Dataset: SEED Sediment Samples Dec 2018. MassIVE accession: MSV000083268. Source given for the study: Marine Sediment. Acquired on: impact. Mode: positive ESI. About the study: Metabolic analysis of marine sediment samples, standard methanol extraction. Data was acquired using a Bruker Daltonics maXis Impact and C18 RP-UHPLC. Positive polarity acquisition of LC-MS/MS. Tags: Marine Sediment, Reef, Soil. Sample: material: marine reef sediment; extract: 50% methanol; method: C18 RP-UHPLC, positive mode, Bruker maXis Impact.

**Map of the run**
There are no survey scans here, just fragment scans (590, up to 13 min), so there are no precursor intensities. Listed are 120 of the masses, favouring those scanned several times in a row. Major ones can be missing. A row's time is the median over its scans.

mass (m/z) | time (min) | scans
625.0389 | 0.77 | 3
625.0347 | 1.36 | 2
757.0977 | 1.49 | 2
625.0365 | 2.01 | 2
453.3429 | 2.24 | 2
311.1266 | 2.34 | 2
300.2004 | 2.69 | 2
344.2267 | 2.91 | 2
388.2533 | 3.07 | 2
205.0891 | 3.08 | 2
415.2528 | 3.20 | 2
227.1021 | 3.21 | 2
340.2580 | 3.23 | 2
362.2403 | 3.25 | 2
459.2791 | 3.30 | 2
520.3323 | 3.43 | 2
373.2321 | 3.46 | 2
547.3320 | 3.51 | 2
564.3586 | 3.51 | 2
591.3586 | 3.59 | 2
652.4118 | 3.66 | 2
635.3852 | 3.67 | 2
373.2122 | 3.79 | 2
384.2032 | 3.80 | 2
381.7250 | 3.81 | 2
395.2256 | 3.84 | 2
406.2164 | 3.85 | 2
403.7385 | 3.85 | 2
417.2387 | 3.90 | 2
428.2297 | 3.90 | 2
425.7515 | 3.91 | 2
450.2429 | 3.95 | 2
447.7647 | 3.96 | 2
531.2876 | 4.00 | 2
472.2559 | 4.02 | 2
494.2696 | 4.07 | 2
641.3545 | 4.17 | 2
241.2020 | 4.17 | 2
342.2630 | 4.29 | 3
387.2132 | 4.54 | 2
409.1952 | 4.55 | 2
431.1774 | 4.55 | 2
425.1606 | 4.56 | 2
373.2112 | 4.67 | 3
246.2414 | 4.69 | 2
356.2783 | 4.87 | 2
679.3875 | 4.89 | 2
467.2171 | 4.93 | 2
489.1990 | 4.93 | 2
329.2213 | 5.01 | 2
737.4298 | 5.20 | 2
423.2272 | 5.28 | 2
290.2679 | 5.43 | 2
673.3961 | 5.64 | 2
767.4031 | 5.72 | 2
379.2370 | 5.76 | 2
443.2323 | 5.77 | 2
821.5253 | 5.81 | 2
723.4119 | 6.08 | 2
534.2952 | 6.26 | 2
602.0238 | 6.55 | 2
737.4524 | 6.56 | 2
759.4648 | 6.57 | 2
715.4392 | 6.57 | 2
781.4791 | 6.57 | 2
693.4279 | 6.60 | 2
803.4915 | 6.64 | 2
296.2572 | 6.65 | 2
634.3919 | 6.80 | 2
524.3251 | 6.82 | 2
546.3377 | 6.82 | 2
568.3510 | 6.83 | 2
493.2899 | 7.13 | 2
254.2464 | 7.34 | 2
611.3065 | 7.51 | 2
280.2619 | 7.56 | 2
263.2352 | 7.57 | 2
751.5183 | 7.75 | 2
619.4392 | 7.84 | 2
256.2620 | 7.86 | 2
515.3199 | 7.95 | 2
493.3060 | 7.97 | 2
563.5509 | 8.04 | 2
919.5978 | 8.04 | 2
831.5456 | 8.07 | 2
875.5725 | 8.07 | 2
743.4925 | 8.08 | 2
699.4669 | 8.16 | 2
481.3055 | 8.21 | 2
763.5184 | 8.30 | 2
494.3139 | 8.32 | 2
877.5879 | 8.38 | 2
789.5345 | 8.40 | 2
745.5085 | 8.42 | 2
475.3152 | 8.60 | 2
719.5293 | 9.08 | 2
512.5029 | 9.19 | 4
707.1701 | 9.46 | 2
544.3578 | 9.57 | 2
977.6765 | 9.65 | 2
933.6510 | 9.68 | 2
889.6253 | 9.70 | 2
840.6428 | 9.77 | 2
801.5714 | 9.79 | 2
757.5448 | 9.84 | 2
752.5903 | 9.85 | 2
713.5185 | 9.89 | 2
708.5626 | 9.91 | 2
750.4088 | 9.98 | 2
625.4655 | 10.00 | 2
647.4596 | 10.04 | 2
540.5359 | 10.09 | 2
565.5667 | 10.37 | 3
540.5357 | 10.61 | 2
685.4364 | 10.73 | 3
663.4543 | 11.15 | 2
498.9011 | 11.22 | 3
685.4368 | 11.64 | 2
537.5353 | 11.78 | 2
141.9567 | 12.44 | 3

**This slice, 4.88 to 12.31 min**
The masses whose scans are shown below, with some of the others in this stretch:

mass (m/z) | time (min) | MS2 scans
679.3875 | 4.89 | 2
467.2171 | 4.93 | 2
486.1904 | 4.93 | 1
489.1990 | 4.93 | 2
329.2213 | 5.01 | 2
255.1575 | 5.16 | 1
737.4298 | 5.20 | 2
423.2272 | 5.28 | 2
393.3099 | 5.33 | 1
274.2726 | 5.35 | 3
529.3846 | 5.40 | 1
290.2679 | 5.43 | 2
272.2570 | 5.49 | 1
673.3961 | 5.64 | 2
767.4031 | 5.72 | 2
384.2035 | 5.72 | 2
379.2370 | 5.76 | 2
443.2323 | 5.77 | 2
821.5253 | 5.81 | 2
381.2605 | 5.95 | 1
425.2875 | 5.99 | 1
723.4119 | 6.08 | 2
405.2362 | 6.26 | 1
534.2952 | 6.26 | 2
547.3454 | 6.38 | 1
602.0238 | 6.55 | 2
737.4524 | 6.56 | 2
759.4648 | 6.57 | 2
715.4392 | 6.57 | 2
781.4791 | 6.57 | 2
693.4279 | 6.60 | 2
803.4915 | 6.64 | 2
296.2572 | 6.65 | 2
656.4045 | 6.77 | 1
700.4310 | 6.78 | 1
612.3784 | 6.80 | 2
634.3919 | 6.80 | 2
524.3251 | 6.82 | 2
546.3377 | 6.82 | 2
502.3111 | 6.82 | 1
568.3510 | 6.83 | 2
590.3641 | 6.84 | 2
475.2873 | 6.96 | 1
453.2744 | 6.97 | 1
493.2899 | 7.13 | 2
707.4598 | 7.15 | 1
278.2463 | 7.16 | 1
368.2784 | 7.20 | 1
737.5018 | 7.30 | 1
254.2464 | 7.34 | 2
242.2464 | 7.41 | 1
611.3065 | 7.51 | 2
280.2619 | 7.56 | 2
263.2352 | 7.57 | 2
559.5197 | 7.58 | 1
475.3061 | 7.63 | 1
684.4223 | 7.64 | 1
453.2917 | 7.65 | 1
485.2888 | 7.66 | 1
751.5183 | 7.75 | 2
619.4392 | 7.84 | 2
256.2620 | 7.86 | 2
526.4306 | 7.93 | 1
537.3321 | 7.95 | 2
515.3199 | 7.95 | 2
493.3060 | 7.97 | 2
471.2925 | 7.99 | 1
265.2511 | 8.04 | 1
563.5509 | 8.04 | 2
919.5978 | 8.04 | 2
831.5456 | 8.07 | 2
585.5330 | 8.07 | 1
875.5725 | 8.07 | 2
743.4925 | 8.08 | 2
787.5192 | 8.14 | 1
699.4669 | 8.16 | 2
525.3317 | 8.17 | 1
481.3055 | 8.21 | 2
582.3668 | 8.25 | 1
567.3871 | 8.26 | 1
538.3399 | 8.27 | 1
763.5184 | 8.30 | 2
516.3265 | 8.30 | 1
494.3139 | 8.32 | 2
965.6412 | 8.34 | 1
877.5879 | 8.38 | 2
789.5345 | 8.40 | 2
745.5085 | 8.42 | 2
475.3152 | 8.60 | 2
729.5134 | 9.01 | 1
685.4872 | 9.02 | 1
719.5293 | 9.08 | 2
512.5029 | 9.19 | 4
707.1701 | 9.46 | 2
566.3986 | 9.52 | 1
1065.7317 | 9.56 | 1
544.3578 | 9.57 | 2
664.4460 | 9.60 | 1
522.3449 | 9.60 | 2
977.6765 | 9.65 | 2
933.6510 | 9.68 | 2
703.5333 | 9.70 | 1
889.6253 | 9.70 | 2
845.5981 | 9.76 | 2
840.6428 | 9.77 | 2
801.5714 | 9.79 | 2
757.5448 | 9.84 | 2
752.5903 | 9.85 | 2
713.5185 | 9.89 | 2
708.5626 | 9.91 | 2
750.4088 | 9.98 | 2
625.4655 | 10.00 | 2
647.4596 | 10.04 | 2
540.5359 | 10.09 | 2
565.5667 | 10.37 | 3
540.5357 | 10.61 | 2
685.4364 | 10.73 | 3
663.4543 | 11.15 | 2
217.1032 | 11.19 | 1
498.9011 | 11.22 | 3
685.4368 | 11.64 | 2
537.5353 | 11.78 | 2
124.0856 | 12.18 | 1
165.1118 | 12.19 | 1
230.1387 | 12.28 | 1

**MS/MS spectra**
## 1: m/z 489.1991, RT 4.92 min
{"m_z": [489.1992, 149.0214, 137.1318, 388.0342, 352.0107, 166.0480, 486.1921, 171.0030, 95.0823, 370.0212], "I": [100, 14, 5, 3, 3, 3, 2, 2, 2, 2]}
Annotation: Fragments with one fitting formula: 137.1318 C10H17+.

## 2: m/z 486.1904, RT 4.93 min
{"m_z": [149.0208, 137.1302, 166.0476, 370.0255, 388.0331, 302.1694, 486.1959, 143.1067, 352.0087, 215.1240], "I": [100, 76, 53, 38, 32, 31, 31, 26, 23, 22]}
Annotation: Unknown.

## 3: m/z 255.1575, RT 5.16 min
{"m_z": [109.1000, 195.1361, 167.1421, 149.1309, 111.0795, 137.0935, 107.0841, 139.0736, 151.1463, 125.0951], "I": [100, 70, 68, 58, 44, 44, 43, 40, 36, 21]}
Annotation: C14H23O4+; most likely C14H22O4 as [M+H]+. No structure assigned. A better scan would help confirm this.
Fragment ions:
107.0841 C8H11+
109.1000 C8H13+
111.0795 C7H11O+
125.0951 C8H13O+
137.0935 C9H13O+
139.0736 C8H11O2+
149.1309 C11H17+
151.1463 C11H19+
167.1421 C11H19O+ (loss of C3H4O3)
195.1361 C12H19O2+ (loss of C2H4O2)

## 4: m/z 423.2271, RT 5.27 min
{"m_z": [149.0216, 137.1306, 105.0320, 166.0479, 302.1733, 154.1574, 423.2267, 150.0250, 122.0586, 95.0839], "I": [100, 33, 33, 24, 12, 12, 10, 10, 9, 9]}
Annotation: C25H31N2O4+; most likely C25H30N2O4 as [M+H]+. No structure assigned. Likely class: Benzene and substituted derivatives.
Fragment ions:
95.0839 C7H11+
105.0320 C7H5O+
122.0586 C7H8NO+
137.1306 C10H17+
149.0216 C8H5O3+
154.1574 C10H20N+
166.0479 C8H8NO3+
302.1733 C18H24NO3+
423.2267 C25H31N2O4+ precursor

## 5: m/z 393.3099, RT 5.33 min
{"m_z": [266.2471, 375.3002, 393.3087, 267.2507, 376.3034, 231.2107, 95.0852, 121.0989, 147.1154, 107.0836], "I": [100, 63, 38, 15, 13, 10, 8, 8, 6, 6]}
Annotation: Fragments with one fitting formula: 147.1154 C11H15+, 95.0852 C7H11+.

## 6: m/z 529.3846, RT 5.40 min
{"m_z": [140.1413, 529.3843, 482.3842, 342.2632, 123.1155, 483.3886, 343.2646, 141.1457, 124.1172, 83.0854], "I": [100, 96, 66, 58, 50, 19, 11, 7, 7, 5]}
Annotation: Fragments with one fitting formula: 140.1413 C9H18N+, 123.1155 C9H15+.

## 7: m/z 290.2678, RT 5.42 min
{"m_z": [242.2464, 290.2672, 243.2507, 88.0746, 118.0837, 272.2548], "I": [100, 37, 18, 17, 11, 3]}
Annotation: C16H36NO3+; most likely C16H35NO3 as [M+H]+. No structure assigned. Likely class: Organonitrogen compounds.
Fragment ions:
88.0746 C4H10NO+
118.0837 C5H12NO2+
242.2464 C15H32NO+ (loss of CH4O2)
290.2672 C16H36NO3+ precursor
Candidates for C16H35NO3 [M+H]+, with the chance of each:
N,N-bis(2-hydroxyethyl)dodecan-1-amine oxide, CCCCCCCCCCCC[N+]([O-])(CCO)CCO: 0.46
not listed: 0.54

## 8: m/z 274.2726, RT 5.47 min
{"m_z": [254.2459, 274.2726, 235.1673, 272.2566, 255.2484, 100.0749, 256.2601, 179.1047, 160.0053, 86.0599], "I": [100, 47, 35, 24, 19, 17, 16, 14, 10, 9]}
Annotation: Composition C16H36NO2+; not identified further.

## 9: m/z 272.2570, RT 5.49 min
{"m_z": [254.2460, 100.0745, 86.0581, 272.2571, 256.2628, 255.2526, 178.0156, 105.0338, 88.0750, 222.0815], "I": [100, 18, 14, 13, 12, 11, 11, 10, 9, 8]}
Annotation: C16H34NO2+; most likely C16H33NO2 as [M+H]+. No structure assigned.
Fragment ions:
86.0581 C4H8NO+
88.0750 C4H10NO+
100.0745 C5H10NO+
254.2460 C16H32NO+ (loss of H2O)
272.2571 C16H34NO2+ precursor
Candidates for C16H33NO2 [M+H]+, with the chance of each:
CCCCCCCCCCCCN1CCOC(O)C1 (in silico): 0.11
not listed: 0.89

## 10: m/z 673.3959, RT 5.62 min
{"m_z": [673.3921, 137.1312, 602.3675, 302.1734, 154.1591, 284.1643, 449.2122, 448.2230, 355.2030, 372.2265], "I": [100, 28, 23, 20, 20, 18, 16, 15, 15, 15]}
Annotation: Ion formula probably C39H53N4O6+.
Fragment ions:
137.1312 C10H17+
355.2030 C26H27O+
449.2122 C25H29N4O4+
673.3921 C39H53N4O6+ precursor

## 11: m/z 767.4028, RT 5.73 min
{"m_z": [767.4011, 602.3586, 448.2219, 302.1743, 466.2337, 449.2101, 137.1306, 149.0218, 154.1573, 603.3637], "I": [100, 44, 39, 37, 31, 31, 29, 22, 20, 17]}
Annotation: Fragments with one fitting formula: 154.1573 C10H20N+, 137.1306 C10H17+.

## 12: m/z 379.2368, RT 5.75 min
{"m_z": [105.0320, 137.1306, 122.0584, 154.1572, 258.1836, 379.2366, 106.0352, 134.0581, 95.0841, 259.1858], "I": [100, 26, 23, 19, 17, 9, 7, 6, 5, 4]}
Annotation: Tentatively N-[(5-benzamido-1,3,3-trimethylcyclohexyl)methyl]benzamide, CC1(C)CC(NC(=O)c2ccccc2)CC(C)(CNC(=O)c2ccccc2)C1 (C24H30N2O2, [M+H]+).
Fragment ions:
95.0841 C7H11+
105.0320 C7H5O+
122.0584 C7H8NO+
134.0581 C8H8NO+
137.1306 C10H17+
154.1572 C10H20N+
258.1836 C17H24NO+
379.2366 C24H31N2O2+ precursor
Candidates for C24H30N2O2 [M+H]+, with the chance of each:
N-[(5-benzamido-1,3,3-trimethylcyclohexyl)methyl]benzamide, CC1(C)CC(NC(=O)c2ccccc2)CC(C)(CNC(=O)c2ccccc2)C1: 0.65
N-[4-(2-benzamidopropan-2-yl)-1-methylcyclohexyl]benzamide, CC1(NC(=O)c2ccccc2)CCC(C(C)(C)NC(=O)c2ccccc2)CC1: 0.04
not listed: 0.31

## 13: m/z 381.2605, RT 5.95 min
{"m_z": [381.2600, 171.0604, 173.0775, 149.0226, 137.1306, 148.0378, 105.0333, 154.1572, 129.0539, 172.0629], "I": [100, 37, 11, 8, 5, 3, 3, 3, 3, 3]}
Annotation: Fragments with one fitting formula: 154.1572 C10H20N+.

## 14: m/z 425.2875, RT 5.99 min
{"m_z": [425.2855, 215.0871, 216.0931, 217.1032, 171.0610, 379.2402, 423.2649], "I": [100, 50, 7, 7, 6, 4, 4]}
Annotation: C22H42NaO6+; most likely C22H42O6 as [M+Na]+. No structure assigned.
Fragment ions:
171.0610 C6H12NaO4+
379.2402 C20H36NaO5+ (loss of C2H6O)
425.2855 C22H42NaO6+ precursor

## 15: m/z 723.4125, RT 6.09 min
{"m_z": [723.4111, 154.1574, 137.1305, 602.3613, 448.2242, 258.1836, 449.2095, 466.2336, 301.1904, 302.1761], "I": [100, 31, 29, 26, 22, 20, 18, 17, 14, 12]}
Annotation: Fragments with one fitting formula: 154.1574 C10H20N+.

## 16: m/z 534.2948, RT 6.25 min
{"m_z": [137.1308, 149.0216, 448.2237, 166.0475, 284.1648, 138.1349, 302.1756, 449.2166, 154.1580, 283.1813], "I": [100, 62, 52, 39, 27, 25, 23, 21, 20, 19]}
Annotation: Fragments with one fitting formula: 154.1580 C10H20N+, 137.1308 C10H17+.

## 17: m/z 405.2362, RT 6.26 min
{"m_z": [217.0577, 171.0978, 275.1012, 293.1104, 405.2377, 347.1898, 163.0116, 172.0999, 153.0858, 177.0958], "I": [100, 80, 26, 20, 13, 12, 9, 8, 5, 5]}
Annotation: C18H39NaO6P+; most likely C18H39O6P as [M+Na]+. No structure assigned.
Fragment ions:
153.0858 C7H14NaO2+
163.0116 C3H9NaO4P+
171.0978 C7H16NaO3+
217.0577 C7H15NaO4P+
293.1104 C10H23NaO6P+
347.1898 C15H33NaO5P+ (loss of C3H6O)

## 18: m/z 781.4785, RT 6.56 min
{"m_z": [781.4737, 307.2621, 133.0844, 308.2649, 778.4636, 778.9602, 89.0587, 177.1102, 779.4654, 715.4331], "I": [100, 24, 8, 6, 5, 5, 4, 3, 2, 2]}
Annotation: Fragments with one fitting formula: 89.0587 C4H9O2+. Often a marker: 89.0587 (polyethylene glycol unit); isomers are possible.

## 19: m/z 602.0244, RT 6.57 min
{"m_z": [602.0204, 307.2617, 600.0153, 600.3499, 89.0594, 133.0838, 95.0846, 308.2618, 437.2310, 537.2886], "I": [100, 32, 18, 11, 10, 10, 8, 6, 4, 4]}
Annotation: Fragments with one fitting formula: 95.0846 C7H11+, 89.0594 C4H9O2+. Often a marker: 89.0594 (polyethylene glycol unit); isomers are possible.

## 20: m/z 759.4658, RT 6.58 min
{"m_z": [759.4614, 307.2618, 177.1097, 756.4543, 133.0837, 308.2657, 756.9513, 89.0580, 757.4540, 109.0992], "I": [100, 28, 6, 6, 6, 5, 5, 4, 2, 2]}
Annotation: Candidate ion formulas, none certain: C43H67O11+ 0.18; C41H68NaO11+ 0.09. Fragments with one fitting formula: 89.0580 C4H9O2+. Often a marker: 89.0580 (polyethylene glycol unit); isomers are possible.

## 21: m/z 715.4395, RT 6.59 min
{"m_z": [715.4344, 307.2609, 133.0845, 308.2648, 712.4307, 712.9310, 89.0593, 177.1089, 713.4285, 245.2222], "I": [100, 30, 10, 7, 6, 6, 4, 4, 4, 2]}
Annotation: Candidate ion formulas, none certain: C41H63O10+ 0.24. Fragments with one fitting formula: 89.0593 C4H9O2+.

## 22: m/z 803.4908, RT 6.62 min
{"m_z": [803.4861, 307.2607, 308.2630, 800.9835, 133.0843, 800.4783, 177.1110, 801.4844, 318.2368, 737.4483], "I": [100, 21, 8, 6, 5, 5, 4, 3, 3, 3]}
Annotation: Unassigned.

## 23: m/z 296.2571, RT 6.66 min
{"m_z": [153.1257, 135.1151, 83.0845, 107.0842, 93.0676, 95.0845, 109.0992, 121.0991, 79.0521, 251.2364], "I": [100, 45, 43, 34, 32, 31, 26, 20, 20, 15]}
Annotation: Composition C18H34NO2+; not identified further.
Fragment ions:
79.0521 C6H7+
83.0845 C6H11+
93.0676 C7H9+
95.0845 C7H11+
107.0842 C8H11+
109.0992 C8H13+
121.0991 C9H13+
135.1151 C10H15+
153.1257 C10H17O+

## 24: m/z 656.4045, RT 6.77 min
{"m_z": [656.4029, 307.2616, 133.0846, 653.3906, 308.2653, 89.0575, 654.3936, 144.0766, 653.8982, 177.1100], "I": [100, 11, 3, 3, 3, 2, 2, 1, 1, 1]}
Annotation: Fragments with one fitting formula: 89.0575 C4H9O2+. Often a marker: 89.0575 (polyethylene glycol unit); isomers are possible.

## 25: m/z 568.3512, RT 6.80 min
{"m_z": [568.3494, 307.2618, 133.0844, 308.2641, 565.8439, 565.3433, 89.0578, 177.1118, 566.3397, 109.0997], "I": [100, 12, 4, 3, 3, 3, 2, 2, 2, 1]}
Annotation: Fragments with one fitting formula: 109.0997 C8H13+, 89.0578 C4H9O2+. Often a marker: 89.0578 (polyethylene glycol unit); isomers are possible.

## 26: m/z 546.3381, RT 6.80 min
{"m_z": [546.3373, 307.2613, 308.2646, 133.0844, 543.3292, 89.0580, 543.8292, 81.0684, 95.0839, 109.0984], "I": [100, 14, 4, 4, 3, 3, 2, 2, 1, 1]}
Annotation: Fragments with one fitting formula: 89.0580 C4H9O2+. Often a marker: 89.0580 (polyethylene glycol unit); isomers are possible.

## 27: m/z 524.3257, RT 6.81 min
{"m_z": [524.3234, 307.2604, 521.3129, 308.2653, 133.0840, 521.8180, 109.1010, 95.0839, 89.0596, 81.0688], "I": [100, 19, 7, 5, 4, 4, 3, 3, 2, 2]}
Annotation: Fragments with one fitting formula: 109.1010 C8H13+, 89.0596 C4H9O2+, 81.0688 C6H9+.

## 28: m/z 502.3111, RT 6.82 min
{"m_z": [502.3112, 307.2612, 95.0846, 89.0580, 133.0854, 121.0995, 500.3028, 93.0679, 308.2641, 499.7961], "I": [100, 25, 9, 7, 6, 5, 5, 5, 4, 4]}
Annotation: Fragments with one fitting formula: 95.0846 C7H11+, 89.0580 C4H9O2+. Often a marker: 89.0580 (polyethylene glycol unit); isomers are possible.

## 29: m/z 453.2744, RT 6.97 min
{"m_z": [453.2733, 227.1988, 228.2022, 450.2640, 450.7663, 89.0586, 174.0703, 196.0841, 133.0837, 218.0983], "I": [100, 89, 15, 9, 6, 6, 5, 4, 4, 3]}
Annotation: Tentatively Repaglinide, CCOc1cc(CC(=O)NC(CC(C)C)c2ccccc2N2CCCCC2)ccc1C(=O)O (C27H36N2O4, [M+H]+). A better scan would help confirm this.
Fragment ions:
227.1988 C14H27O2+
Candidates for C27H36N2O4 [M+H]+, with the chance of each:
Repaglinide, CCOc1cc(CC(=O)NC(CC(C)C)c2ccccc2N2CCCCC2)ccc1C(=O)O: 0.56
not listed: 0.44

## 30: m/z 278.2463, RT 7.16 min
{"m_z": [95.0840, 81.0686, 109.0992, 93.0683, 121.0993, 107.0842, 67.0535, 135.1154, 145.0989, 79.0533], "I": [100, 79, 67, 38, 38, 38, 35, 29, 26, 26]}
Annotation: Composition C18H32NO+; not identified further.
Fragment ions:
67.0535 C5H7+
79.0533 C6H7+
81.0686 C6H9+
93.0683 C7H9+
95.0840 C7H11+
107.0842 C8H11+
109.0992 C8H13+
121.0993 C9H13+
135.1154 C10H15+
145.0989 C11H13+

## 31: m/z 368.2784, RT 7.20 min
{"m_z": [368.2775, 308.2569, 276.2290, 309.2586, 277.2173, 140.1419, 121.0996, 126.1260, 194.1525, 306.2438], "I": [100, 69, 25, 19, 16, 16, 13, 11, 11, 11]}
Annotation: Composition C21H38NO4+; not identified further.
Fragment ions:
121.0996 C9H13+
126.1260 C8H16N+
140.1419 C9H18N+
194.1525 C12H20NO+
276.2290 C18H30NO+ (loss of C3H8O3)
308.2569 C19H34NO2+ (loss of C2H4O2)
368.2775 C21H38NO4+ precursor

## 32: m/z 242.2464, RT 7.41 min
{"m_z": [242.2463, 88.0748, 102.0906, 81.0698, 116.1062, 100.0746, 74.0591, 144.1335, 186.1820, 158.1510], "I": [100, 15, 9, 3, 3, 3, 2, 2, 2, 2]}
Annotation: C15H32NO+; most likely C15H31NO as [M+H]+. No structure assigned.
Fragment ions:
74.0591 C3H8NO+
81.0698 C6H9+
88.0748 C4H10NO+
100.0746 C5H10NO+
102.0906 C5H12NO+
116.1062 C6H14NO+
158.1510 C9H20NO+ (loss of C6H12)
186.1820 C11H24NO+ (loss of C4H8)
242.2463 C15H32NO+ precursor

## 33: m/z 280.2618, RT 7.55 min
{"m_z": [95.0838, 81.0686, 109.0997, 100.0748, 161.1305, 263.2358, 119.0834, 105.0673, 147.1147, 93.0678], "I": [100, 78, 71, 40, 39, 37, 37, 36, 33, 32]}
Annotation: Composition C18H34NO+; not identified further.
Fragment ions:
81.0686 C6H9+
93.0678 C7H9+
95.0838 C7H11+
100.0748 C5H10NO+
105.0673 C8H9+
109.0997 C8H13+
119.0834 C9H11+
147.1147 C11H15+
263.2358 C18H31O+ (loss of NH3)

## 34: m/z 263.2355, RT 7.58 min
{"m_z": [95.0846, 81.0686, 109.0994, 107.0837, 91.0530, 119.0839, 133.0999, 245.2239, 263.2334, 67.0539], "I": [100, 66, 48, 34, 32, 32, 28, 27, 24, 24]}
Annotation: Composition C18H31O+; not identified further.
Fragment ions:
67.0539 C5H7+
81.0686 C6H9+
91.0530 C7H7+
95.0846 C7H11+
107.0837 C8H11+
109.0994 C8H13+
119.0839 C9H11+
133.0999 C10H13+
245.2239 C18H29+ (loss of H2O)
263.2334 C18H31O+ precursor

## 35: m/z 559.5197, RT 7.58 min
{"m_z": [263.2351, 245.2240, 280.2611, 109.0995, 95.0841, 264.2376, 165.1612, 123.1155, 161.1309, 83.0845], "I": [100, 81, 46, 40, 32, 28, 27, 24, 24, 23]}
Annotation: Composition C36H67N2O2+; not identified further.
Fragment ions:
83.0845 C6H11+
95.0841 C7H11+
109.0995 C8H13+
123.1155 C9H15+
161.1309 C12H17+
165.1612 C12H21+
245.2240 C18H29+
263.2351 C18H31O+
280.2611 C18H34NO+

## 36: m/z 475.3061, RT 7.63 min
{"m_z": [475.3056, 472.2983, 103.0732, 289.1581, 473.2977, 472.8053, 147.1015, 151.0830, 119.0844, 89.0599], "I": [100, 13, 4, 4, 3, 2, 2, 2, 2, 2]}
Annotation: Fragments with one fitting formula: 119.0844 C9H11+, 89.0599 C4H9O2+.

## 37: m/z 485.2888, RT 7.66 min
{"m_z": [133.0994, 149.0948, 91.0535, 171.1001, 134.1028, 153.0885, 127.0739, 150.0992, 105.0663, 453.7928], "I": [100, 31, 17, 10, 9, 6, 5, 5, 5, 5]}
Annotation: [M+H]+ of C29H40O6, probably CCCc1ccc(C2OC(C(O)CO)C3OC(c4ccc(CCC)cc4)OC(CCC)C3O2)cc1.
Fragment ions:
91.0535 C7H7+ benzyl/tropylium
127.0739 C7H11O2+
133.0994 C10H13+
149.0948 C10H13O+
153.0885 C9H13O2+
171.1001 C9H15O3+
Candidates for C29H40O6 [M+H]+, with the chance of each:
CCCc1ccc(C2OC(C(O)CO)C3OC(c4ccc(CCC)cc4)OC(CCC)C3O2)cc1: 0.73
not listed: 0.27

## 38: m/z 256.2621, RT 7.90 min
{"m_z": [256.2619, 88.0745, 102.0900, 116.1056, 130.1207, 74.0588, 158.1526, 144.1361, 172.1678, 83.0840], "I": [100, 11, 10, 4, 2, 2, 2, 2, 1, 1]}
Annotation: Likely amylamine-C11:0, CCCCCCCCCCC(=O)NCCCCC or a close isomer (C16H33NO, [M+H]+).
Fragment ions:
74.0588 C3H8NO+
83.0840 C6H11+
88.0745 C4H10NO+
102.0900 C5H12NO+
116.1056 C6H14NO+
130.1207 C7H16NO+
144.1361 C8H18NO+
158.1526 C9H20NO+ (loss of C7H14)
172.1678 C10H22NO+ (loss of C6H12)
256.2619 C16H34NO+ precursor

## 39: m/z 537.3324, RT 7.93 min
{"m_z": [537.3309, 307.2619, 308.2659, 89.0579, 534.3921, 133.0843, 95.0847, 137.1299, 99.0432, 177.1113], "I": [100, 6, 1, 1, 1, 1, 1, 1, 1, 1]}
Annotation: Fragments with one fitting formula: 95.0847 C7H11+, 89.0579 C4H9O2+. Often a marker: 89.0579 (polyethylene glycol unit); isomers are possible.

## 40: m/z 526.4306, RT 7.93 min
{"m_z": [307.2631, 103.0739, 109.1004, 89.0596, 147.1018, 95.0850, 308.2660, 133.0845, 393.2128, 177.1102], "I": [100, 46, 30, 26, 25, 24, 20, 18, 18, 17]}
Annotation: Ion formula probably C27H60NO8+. This spectrum alone may not be enough to confirm it.
Fragment ions:
95.0850 C7H11+
103.0739 C5H11O2+
109.1004 C8H13+

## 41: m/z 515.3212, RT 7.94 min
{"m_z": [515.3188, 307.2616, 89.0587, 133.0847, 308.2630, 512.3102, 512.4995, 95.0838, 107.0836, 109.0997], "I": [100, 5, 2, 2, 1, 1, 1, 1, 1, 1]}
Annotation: Fragments with one fitting formula: 109.0997 C8H13+, 89.0587 C4H9O2+. Often a marker: 89.0587 (polyethylene glycol unit); isomers are possible.

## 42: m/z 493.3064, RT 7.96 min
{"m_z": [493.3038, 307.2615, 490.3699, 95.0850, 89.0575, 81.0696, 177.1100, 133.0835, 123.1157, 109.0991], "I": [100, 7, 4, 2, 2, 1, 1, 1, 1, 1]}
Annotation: Ion formula probably C30H41N2O4+. A better scan would help confirm this.
Fragment ions:
81.0696 C6H9+
95.0850 C7H11+
109.0991 C8H13+
123.1157 C9H15+
307.2615 C20H35O2+
493.3038 C30H41N2O4+ precursor

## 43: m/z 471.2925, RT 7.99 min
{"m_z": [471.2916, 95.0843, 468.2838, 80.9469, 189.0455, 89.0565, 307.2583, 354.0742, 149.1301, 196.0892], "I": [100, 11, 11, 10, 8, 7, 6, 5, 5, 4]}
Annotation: Ion formula probably C25H43O8+. A better scan would help confirm this.

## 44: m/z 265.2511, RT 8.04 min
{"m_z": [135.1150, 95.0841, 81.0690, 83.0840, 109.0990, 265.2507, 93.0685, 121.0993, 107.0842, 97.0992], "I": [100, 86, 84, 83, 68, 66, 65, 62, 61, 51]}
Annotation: Composition C18H33O+; not identified further.
Fragment ions:
81.0690 C6H9+
83.0840 C6H11+
93.0685 C7H9+
95.0841 C7H11+
97.0992 C7H13+
107.0842 C8H11+
109.0990 C8H13+
121.0993 C9H13+
135.1150 C10H15+
265.2507 C18H33O+ precursor

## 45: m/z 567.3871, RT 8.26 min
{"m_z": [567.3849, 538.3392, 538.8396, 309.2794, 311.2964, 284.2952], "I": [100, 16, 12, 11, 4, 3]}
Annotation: Ion formula probably C30H56NaO8+. A better scan would help confirm this.

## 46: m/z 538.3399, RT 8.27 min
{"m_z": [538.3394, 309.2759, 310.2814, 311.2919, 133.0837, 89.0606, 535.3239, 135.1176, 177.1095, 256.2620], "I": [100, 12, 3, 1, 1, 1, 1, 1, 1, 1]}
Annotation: Candidate ion formulas, none certain: C29H48NO8+ 0.10.

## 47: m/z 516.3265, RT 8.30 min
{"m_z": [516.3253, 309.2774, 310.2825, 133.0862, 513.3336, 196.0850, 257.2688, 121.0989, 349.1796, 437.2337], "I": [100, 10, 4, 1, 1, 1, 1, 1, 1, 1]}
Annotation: Unknown.

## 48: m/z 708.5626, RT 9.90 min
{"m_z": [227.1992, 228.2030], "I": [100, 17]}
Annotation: C38H78NO10+; most likely C38H74O10 as [M+NH4]+. No structure assigned. A better scan would help confirm this.
Fragment ions:
227.1992 C14H27O2+
Candidates for C38H74O10 [M+NH4]+, with the chance of each:
CCCCCCCCCCCC(=O)OCCOCCOCCOCCOCCOCCOCCOC(=O)CCCCCCCCCCC: 0.31
not listed: 0.69

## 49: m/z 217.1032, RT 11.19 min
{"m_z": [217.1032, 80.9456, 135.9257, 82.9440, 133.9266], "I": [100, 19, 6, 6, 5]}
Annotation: Reads as inorganic or metal-containing ion. A better scan would help confirm this.

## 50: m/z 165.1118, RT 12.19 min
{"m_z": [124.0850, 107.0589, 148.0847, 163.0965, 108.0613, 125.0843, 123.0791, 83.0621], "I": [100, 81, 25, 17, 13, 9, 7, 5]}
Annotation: Composition C8H13N4+; not identified further.
Fragment ions:
107.0589 C6H7N2+ (loss of C2H6N2)
124.0850 C6H10N3+ (loss of C2H3N)
148.0847 C8H10N3+ (loss of NH3)

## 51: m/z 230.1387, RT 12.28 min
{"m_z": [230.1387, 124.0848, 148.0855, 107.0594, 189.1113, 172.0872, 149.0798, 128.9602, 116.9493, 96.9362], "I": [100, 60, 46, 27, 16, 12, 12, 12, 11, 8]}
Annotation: Composition C12H16N5+; not identified further.
Fragment ions:
107.0594 C6H7N2+
124.0848 C6H10N3+
148.0855 C8H10N3+ (loss of C4H6N2)
149.0798 C7H9N4+ (loss of C5H7N)
189.1113 C10H13N4+ (loss of C2H3N)
230.1387 C12H16N5+ precursor

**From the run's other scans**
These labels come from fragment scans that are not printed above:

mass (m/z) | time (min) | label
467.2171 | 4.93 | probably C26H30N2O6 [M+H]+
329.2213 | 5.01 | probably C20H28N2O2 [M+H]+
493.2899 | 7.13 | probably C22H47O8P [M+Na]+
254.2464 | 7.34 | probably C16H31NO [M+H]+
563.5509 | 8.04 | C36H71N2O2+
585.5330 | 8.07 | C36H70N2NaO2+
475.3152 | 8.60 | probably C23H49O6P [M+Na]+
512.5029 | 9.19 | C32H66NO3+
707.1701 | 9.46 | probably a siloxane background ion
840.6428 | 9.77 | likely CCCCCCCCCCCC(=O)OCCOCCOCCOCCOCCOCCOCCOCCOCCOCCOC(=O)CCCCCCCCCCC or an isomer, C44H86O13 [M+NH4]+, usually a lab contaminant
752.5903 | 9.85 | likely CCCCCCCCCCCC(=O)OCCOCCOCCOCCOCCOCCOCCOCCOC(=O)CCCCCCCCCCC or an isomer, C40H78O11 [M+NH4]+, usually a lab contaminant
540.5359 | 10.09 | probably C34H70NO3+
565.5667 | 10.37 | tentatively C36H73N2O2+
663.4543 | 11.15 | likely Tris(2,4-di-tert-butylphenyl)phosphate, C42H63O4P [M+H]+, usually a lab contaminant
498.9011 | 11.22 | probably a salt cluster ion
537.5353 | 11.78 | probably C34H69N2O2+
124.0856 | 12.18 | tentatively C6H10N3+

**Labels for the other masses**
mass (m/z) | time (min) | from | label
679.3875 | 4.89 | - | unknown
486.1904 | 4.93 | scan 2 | unknown
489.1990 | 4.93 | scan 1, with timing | probably [M+Na]+ of the molecule that gives 467.2171 (C26H30N2O6)
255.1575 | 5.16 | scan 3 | probably C14H22O4 [M+H]+
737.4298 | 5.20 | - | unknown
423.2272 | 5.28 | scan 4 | probably C25H30N2O4 [M+H]+
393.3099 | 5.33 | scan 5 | unknown
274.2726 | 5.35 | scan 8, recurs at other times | probably C16H36NO2+ (perhaps background, or a peak's tail)
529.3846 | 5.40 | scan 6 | unknown
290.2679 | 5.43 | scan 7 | probably C16H35NO3 [M+H]+
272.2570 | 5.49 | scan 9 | probably C16H33NO2 [M+H]+
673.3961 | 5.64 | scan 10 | tentatively C39H53N4O6+
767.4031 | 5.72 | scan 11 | unknown
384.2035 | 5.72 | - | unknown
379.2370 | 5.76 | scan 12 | tentatively N-[(5-benzamido-1,3,3-trimethylcyclohexyl)methyl]benzamide, C24H30N2O2 [M+H]+, usually a lab contaminant
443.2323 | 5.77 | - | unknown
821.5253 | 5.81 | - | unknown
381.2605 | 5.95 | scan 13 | unknown
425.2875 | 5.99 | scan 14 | probably C22H42O6 [M+Na]+
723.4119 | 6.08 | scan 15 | unknown
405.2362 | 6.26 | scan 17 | probably C18H39O6P [M+Na]+
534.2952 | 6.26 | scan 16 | unknown
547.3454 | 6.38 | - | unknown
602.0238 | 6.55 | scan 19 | unknown
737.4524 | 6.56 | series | likely a PEG-type polymer or detergent, one of a series 44.026 Da apart in neutral mass
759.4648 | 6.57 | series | likely a PEG-type polymer or detergent, one of a series 44.026 Da apart in neutral mass
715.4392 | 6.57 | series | likely a PEG-type polymer or detergent, one of a series 44.026 Da apart in neutral mass
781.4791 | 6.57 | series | likely a PEG-type polymer or detergent, one of a series 44.026 Da apart in neutral mass
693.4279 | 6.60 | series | likely a PEG-type polymer or detergent, one of a series 44.026 Da apart in neutral mass
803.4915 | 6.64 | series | likely a PEG-type polymer or detergent, one of a series 44.026 Da apart in neutral mass
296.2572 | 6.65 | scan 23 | C18H34NO2+
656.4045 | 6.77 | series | likely a PEG-type polymer or detergent, one of a series 44.026 Da apart in neutral mass
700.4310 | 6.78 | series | likely a PEG-type polymer or detergent, one of a series 44.026 Da apart in neutral mass
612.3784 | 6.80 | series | likely a PEG-type polymer or detergent, one of a series 44.026 Da apart in neutral mass
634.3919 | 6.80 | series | likely a PEG-type polymer or detergent, one of a series 44.026 Da apart in neutral mass
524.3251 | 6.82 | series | likely a PEG-type polymer or detergent, one of a series 44.026 Da apart in neutral mass
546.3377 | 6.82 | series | likely a PEG-type polymer or detergent, one of a series 44.026 Da apart in neutral mass
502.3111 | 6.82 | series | likely a PEG-type polymer or detergent, one of a series 44.026 Da apart in neutral mass
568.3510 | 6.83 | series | likely a PEG-type polymer or detergent, one of a series 44.026 Da apart in neutral mass
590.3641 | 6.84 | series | likely a PEG-type polymer or detergent, one of a series 44.026 Da apart in neutral mass
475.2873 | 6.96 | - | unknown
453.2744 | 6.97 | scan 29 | tentatively Repaglinide, C27H36N2O4 [M+H]+
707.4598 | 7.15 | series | likely a PEG-type polymer or detergent, one of a series 44.026 Da apart in neutral mass
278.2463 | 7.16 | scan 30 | C18H32NO+
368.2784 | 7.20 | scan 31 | C21H38NO4+
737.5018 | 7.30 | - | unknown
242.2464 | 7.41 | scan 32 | probably C15H31NO [M+H]+
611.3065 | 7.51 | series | likely a PEG-type polymer or detergent, one of a series 44.026 Da apart in neutral mass
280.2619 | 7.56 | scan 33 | C18H34NO+
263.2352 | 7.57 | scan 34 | C18H31O+
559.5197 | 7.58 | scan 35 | C36H67N2O2+
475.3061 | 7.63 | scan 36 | unknown
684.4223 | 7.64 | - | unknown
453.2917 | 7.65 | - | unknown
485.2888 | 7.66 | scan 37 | likely CCCc1ccc(C2OC(C(O)CO)C3OC(c4ccc(CCC)cc4)OC(CCC)C3O2)cc1, C29H40O6 [M+H]+
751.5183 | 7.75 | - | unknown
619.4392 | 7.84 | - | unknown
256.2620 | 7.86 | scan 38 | likely amylamine-C11:0 or an isomer, C16H33NO [M+H]+
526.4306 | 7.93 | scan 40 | tentatively C27H60NO8+
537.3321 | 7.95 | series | likely a PEG-type polymer or detergent, one of a series 44.026 Da apart in neutral mass
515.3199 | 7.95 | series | likely a PEG-type polymer or detergent, one of a series 44.026 Da apart in neutral mass
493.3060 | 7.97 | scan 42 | tentatively C30H41N2O4+
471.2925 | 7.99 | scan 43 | tentatively C25H43O8+, in a PEG-type series, so probably a contaminant
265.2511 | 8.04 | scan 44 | C18H33O+
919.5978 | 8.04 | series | likely a PEG-type polymer or detergent, one of a series 44.026 Da apart in neutral mass
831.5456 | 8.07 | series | likely a PEG-type polymer or detergent, one of a series 44.026 Da apart in neutral mass
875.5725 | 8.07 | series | likely a PEG-type polymer or detergent, one of a series 44.026 Da apart in neutral mass
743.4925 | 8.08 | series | likely a PEG-type polymer or detergent, one of a series 44.026 Da apart in neutral mass
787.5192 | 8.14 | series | likely a PEG-type polymer or detergent, one of a series 44.026 Da apart in neutral mass
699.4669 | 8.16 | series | likely a PEG-type polymer or detergent, one of a series 44.026 Da apart in neutral mass
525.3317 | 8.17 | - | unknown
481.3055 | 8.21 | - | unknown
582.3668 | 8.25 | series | likely a PEG-type polymer or detergent, one of a series 44.026 Da apart in neutral mass
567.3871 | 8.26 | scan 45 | tentatively C30H56NaO8+
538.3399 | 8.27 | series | likely a PEG-type polymer or detergent, one of a series 44.026 Da apart in neutral mass
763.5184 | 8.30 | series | likely a PEG-type polymer or detergent, one of a series 44.026 Da apart in neutral mass
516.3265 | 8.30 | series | likely a PEG-type polymer or detergent, one of a series 44.026 Da apart in neutral mass
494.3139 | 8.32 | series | likely a PEG-type polymer or detergent, one of a series 44.026 Da apart in neutral mass
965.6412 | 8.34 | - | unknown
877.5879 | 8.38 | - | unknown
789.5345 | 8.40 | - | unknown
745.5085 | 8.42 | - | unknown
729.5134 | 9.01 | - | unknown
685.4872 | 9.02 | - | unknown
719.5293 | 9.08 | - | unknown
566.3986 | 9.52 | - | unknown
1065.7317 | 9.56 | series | likely a PEG-type polymer or detergent, one of a series 44.026 Da apart in neutral mass
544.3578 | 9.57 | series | likely a PEG-type polymer or detergent, one of a series 44.026 Da apart in neutral mass
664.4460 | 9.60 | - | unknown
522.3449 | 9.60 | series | likely a PEG-type polymer or detergent, one of a series 44.026 Da apart in neutral mass
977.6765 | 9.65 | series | likely a PEG-type polymer or detergent, one of a series 44.026 Da apart in neutral mass
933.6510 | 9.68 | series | likely a PEG-type polymer or detergent, one of a series 44.026 Da apart in neutral mass
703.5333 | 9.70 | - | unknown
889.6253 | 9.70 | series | likely a PEG-type polymer or detergent, one of a series 44.026 Da apart in neutral mass
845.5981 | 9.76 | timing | probably [M+Na]+ of the molecule that gives 840.6428 (C44H86O13), usually a lab contaminant
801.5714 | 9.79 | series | likely a PEG-type polymer or detergent, one of a series 44.026 Da apart in neutral mass
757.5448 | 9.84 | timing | probably [M+Na]+ of the molecule that gives 752.5903 (C40H78O11), usually a lab contaminant
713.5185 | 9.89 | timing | probably [M+Na]+ of the molecule that gives 708.5626 (C38H74O10)
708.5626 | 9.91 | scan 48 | probably C38H74O10 [M+NH4]+
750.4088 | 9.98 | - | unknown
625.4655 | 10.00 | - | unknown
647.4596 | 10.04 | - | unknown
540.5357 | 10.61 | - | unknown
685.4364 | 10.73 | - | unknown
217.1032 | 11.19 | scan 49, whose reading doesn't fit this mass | unknown
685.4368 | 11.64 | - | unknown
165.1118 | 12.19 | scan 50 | C8H13N4+
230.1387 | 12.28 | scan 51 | C12H16N5+

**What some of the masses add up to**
- At 4.93 min, 2 masses probably come from one molecule, C26H30N2O6: 467.2171 [M+H]+ and 489.1990 [M+Na]+.
- At 9.77 min, 2 masses probably come from one molecule, likely CCCCCCCCCCCC(=O)OCCOCCOCCOCCOCCOCCOCCOCCOCCOCCOC(=O)CCCCCCCCCCC or an isomer (C44H86O13), usually a lab contaminant: 840.6428 [M+NH4]+ and 845.5981 [M+Na]+.
- At 9.85 min, 2 masses probably come from one molecule, likely CCCCCCCCCCCC(=O)OCCOCCOCCOCCOCCOCCOCCOCCOC(=O)CCCCCCCCCCC or an isomer (C40H78O11), usually a lab contaminant: 752.5903 [M+NH4]+ and 757.5448 [M+Na]+.
- At 9.91 min, 2 masses probably come from one molecule, C38H74O10: 708.5626 [M+NH4]+ and 713.5185 [M+Na]+.